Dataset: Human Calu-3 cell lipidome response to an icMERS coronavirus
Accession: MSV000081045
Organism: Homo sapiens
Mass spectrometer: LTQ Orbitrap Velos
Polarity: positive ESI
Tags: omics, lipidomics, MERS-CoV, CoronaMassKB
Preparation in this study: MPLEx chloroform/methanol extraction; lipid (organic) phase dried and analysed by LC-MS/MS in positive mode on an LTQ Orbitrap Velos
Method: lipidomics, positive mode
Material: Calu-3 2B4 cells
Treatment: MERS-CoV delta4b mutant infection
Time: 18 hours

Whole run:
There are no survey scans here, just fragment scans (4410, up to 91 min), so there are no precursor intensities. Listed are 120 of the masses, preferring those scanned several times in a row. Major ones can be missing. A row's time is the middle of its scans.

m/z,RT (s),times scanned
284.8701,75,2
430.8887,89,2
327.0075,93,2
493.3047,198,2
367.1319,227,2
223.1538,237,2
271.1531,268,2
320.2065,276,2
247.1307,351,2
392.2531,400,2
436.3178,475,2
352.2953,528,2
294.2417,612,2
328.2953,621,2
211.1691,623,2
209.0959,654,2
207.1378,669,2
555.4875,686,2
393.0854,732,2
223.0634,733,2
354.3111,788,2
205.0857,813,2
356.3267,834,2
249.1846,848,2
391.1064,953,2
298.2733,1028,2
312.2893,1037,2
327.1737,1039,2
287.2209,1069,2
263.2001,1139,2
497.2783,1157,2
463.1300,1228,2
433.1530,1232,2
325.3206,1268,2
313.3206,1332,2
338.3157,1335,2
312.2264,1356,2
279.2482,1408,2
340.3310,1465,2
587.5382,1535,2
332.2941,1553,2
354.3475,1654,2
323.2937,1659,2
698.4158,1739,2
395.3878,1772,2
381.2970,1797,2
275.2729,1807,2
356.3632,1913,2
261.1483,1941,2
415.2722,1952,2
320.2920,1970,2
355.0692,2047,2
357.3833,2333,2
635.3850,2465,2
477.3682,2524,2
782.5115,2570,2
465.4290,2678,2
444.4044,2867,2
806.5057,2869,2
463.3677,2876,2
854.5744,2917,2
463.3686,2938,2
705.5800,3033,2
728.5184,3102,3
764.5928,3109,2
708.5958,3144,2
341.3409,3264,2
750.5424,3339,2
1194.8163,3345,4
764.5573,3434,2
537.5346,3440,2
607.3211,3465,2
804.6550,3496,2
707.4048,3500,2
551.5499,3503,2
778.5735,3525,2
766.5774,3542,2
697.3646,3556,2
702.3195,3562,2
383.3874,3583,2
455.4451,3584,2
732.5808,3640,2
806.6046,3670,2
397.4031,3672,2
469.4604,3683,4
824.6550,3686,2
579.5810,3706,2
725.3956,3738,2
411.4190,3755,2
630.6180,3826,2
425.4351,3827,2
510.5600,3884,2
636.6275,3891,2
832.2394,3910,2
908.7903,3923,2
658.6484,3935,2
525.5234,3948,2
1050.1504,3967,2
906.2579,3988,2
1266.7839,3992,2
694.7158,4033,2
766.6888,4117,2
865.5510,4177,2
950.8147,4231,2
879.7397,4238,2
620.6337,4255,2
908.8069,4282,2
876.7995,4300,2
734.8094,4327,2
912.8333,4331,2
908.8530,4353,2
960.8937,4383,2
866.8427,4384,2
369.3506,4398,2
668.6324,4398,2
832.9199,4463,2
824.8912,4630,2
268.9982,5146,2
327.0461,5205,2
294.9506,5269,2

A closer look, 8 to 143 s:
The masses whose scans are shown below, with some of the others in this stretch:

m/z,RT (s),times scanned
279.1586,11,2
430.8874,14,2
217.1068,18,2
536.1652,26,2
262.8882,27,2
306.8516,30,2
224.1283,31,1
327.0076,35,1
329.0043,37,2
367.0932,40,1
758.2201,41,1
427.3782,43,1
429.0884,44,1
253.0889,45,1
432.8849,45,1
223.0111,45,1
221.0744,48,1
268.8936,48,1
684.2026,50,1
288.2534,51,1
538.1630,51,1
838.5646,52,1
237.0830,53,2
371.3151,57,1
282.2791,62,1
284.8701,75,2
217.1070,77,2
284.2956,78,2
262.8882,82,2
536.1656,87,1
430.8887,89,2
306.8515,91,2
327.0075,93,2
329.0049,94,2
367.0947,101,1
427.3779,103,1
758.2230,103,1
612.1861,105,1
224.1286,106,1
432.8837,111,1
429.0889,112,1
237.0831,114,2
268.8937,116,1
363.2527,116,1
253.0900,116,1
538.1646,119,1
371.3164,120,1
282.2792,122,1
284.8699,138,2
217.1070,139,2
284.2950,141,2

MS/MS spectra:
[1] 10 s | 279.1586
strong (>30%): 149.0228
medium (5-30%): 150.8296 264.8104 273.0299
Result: Likely formula C16H22O4 ([M+H]+, ion C16H23O4+). Estimated probability 0.77. Likely class: Benzene and substituted derivatives.
Fragment ions:
- 149.0228 C8H5O3+
Candidates for C16H22O4 [M+H]+, with the chance of each:
- Octyl hydrogen phthalate, CCCCCCCCOC(=O)c1ccccc1C(=O)O: 0.26
- Dibutyl phthalate, CCCCOC(=O)c1ccccc1C(=O)OCCCC: 0.05
- Diisobutyl phthalate, CC(C)COC(=O)c1ccccc1C(=O)OCC(C)C: 0.05
- 2-Methyl butyl propyl phthalate, CCCOC(=O)c1ccccc1C(=O)OCC(C)CC: 0.03
- not listed: 0.61

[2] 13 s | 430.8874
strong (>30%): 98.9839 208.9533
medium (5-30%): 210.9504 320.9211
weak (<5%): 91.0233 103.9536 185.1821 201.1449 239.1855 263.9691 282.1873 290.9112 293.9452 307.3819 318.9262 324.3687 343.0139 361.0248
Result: Likely inorganic or metal-containing ion. Estimated probability 0.80.

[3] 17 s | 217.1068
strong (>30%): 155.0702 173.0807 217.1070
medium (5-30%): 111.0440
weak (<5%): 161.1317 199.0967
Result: Best ion formula, uncertain: C10H17O5+. The call may need more than this one scan. Estimated probability 0.66.
Fragment ions:
- 111.0440 C6H7O2+
- 155.0702 C8H11O3+ (C2H6O2 lost)
- 173.0807 C8H13O4+ (C2H4O lost)
- 199.0967 C10H15O4+ (H2O lost)
- 217.1070 C10H17O5+ precursor
Candidates, with the chance of each:
- bis(2-hydroxyethyl) hexanedioate, O=C(CCCCC(=O)OCCO)OCCO as [M+H-H2O]+: 0.09
- Lactone G (AA-DEG), O=C1CCCCC(=O)OCCOCCO1 as [M+H]+: 0.09
- 6-[2-(2-hydroxyethoxy)ethoxy]-6-oxohexanoic acid, O=C(O)CCCCC(=O)OCCOCCO as [M+H-H2O]+: 0.06
- not listed: 0.76

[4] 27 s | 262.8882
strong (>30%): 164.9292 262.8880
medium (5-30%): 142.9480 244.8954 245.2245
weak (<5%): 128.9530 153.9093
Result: Likely inorganic or metal-containing ion. Estimated probability 0.80.

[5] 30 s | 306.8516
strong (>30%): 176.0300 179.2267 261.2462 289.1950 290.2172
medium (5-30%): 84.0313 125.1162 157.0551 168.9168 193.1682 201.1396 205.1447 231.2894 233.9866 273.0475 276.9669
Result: Likely inorganic or metal-containing ion. This scan alone may not settle the call. Estimated probability 0.78.

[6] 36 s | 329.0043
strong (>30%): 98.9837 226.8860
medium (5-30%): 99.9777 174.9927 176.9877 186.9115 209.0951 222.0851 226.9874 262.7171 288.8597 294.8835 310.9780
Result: Likely inorganic or metal-containing ion. Estimated probability 0.80.

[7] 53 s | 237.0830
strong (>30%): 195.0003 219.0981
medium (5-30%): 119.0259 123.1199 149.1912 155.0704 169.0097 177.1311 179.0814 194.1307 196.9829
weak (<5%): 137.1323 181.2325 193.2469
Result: Likely inorganic or metal-containing ion. This scan alone may not settle the call. Estimated probability 0.91.

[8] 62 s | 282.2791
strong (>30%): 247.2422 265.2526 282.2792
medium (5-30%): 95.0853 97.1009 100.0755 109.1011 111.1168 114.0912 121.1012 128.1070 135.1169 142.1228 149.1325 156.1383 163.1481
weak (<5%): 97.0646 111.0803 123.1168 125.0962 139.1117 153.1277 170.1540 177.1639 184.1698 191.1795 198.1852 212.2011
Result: FA 18:1 amide, C18H35NO, [M+H]+ (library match). Double-bond position and branching are not determined.
Fragment ions:
- 95.0853 C7H11+
- 97.0646 C6H9O+
- 97.1009 C7H13+
- 100.0755 C5H10NO+
- 109.1011 C8H13+
- 111.0803 C7H11O+
- 111.1168 C8H15+
- 114.0912 C6H12NO+
- 121.1012 C9H13+
- 123.1168 C9H15+
- 125.0962 C8H13O+
- 128.1070 C7H14NO+
- 135.1169 C10H15+
- 139.1117 C9H15O+
- 142.1228 C8H16NO+
- 149.1325 C11H17+
- 153.1277 C10H17O+
- 156.1383 C9H18NO+
- 170.1540 C10H20NO+
- 184.1698 C11H22NO+ (C7H14 lost)
- 198.1852 C12H24NO+ (C6H12 lost)
- 212.2011 C13H26NO+ (C5H10 lost)
- 247.2422 C18H31+ (H2O + NH3 lost)
- 265.2526 C18H33O+ (NH3 lost)
- 282.2792 C18H36NO+ precursor

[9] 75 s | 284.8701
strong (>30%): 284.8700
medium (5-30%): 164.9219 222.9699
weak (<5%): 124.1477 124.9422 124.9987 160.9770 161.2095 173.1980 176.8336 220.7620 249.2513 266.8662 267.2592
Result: Likely inorganic or metal-containing ion. Estimated probability 0.80.

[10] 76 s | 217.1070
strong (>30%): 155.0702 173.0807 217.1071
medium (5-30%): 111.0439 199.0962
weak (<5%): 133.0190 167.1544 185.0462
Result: Level 4: C10H16O5 | [M+H]+.
Fragment ions:
- 111.0439 C6H7O2+
- 155.0702 C8H11O3+ (C2H6O2 lost)
- 173.0807 C8H13O4+ (C2H4O lost)
- 199.0962 C10H15O4+ (H2O lost)
- 217.1071 C10H17O5+ precursor

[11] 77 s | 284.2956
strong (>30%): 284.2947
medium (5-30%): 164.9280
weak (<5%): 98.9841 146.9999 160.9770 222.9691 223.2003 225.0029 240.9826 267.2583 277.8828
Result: Best ion formula, uncertain: C18H38NO+. This scan alone may not settle the call.

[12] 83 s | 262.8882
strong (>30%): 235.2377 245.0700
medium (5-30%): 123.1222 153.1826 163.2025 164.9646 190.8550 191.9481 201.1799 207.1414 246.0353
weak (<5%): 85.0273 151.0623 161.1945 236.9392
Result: Likely inorganic or metal-containing ion. This scan alone may not settle the call. Estimated probability 0.78.

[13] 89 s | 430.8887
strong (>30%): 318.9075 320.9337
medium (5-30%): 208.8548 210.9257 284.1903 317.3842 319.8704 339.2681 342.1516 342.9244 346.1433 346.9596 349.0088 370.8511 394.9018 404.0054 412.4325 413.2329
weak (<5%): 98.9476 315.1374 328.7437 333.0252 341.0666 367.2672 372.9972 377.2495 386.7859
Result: Likely inorganic or metal-containing ion. This scan alone may not settle the call. Estimated probability 0.78.

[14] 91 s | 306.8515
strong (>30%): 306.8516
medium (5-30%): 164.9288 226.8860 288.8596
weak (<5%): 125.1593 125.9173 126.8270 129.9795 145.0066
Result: Likely inorganic or metal-containing ion. This scan alone may not settle the call. Estimated probability 0.78.

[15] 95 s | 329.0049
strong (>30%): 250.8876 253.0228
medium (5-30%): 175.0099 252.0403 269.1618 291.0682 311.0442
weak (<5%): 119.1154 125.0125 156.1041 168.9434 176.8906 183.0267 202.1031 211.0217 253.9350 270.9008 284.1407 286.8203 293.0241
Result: Likely inorganic or metal-containing ion. This scan alone may not settle the call. Estimated probability 0.78.

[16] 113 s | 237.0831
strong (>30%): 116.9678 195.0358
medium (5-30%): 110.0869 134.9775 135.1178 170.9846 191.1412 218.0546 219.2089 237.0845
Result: Likely inorganic or metal-containing ion. Estimated probability 0.93.

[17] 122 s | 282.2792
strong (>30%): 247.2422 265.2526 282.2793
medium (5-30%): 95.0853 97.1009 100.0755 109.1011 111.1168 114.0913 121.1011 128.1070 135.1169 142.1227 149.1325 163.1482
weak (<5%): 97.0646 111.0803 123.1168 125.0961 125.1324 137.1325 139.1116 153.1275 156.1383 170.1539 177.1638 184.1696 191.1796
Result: [M+H]+ of FA 18:1 amide, C18H35NO; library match, given at the level the spectrum supports.
Fragment ions:
- 95.0853 C7H11+
- 97.0646 C6H9O+
- 97.1009 C7H13+
- 100.0755 C5H10NO+
- 109.1011 C8H13+
- 111.0803 C7H11O+
- 111.1168 C8H15+
- 114.0913 C6H12NO+
- 121.1011 C9H13+
- 123.1168 C9H15+
- 125.0961 C8H13O+
- 125.1324 C9H17+
- 128.1070 C7H14NO+
- 135.1169 C10H15+
- 137.1325 C10H17+
- 139.1116 C9H15O+
- 142.1227 C8H16NO+
- 149.1325 C11H17+
- 153.1275 C10H17O+
- 156.1383 C9H18NO+
- 170.1539 C10H20NO+
- 184.1696 C11H22NO+ (C7H14 lost)
- 247.2422 C18H31+ (H2O + NH3 lost)
- 265.2526 C18H33O+ (NH3 lost)
- 282.2793 C18H36NO+ precursor

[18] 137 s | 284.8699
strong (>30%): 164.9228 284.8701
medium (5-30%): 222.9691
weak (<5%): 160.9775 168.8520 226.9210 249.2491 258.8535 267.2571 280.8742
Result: Likely inorganic or metal-containing ion. Estimated probability 0.80.

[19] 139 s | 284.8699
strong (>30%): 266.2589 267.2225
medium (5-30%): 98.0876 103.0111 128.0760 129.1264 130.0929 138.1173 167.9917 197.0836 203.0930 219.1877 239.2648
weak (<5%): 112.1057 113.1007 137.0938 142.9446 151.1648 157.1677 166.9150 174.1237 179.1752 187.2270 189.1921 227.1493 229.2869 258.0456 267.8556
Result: Likely inorganic or metal-containing ion. This scan alone may not settle the call. Estimated probability 0.78.

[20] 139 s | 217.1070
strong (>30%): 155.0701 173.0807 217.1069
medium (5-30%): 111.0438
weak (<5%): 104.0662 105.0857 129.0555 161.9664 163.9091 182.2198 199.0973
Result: Formula candidates: C10H17O5+ 0.89. Top candidate: [M+H]+ of C10H16O5. Under C10H17O5+: assigned ions: 199.0973 C10H15O4+, 173.0807 C8H13O4+, 155.0701 C8H11O3+, 111.0438 C6H7O2+.

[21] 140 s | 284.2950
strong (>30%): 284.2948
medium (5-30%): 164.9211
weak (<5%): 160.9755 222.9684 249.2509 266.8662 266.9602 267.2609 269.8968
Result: Best ion formula, uncertain: C18H38NO+.

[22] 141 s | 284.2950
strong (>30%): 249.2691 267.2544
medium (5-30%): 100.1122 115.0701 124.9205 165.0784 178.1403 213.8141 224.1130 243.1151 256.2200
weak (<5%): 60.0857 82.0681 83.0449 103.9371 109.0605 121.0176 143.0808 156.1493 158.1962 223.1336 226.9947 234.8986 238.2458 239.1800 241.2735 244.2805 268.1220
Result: Best ion formula, uncertain: C18H38NO+.

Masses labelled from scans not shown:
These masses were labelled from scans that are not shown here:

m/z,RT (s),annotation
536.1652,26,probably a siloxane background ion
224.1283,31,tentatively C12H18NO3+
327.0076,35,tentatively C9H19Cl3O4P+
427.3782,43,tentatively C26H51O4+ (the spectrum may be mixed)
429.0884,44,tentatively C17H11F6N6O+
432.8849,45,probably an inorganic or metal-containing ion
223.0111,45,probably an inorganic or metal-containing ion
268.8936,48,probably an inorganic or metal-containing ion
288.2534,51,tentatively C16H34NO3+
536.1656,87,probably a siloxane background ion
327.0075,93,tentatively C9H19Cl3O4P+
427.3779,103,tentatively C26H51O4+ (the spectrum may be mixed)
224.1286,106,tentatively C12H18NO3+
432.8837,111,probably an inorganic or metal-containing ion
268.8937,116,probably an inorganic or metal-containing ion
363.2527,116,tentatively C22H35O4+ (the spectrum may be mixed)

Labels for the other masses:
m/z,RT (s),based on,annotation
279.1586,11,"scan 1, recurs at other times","probably C16H22O4 [M+H]+ (perhaps background, or a peak's tail)"
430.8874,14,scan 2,probably an inorganic or metal-containing ion
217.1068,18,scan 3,tentatively C10H17O5+
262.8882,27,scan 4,probably an inorganic or metal-containing ion
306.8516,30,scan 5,probably an inorganic or metal-containing ion
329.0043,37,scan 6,probably an inorganic or metal-containing ion
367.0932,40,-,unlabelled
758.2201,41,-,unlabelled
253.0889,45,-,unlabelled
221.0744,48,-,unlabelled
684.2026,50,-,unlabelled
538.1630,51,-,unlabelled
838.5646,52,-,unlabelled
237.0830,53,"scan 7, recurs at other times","probably an inorganic or metal-containing ion (perhaps background, or a peak's tail)"
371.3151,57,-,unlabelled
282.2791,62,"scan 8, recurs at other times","putatively FA 18:1 amide, C18H35NO [M+H]+, usually a lab contaminant (perhaps background, or a peak's tail)"
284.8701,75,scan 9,probably an inorganic or metal-containing ion
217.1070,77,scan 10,probably C10H16O5 [M+H]+
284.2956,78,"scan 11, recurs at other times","tentatively C18H38NO+ (perhaps background, or a peak's tail)"
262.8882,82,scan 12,probably an inorganic or metal-containing ion
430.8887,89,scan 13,probably an inorganic or metal-containing ion
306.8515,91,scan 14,probably an inorganic or metal-containing ion
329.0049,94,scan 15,probably an inorganic or metal-containing ion
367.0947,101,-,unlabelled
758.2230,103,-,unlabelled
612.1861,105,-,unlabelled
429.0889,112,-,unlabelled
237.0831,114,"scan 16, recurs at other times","probably an inorganic or metal-containing ion (perhaps background, or a peak's tail)"
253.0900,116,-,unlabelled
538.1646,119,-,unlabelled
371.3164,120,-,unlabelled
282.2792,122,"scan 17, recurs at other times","putatively FA 18:1 amide, C18H35NO [M+H]+, usually a lab contaminant (perhaps background, or a peak's tail)"
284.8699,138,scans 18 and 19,probably an inorganic or metal-containing ion
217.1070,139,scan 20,unlabelled
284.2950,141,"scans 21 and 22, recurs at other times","tentatively C18H38NO+ (perhaps background, or a peak's tail)"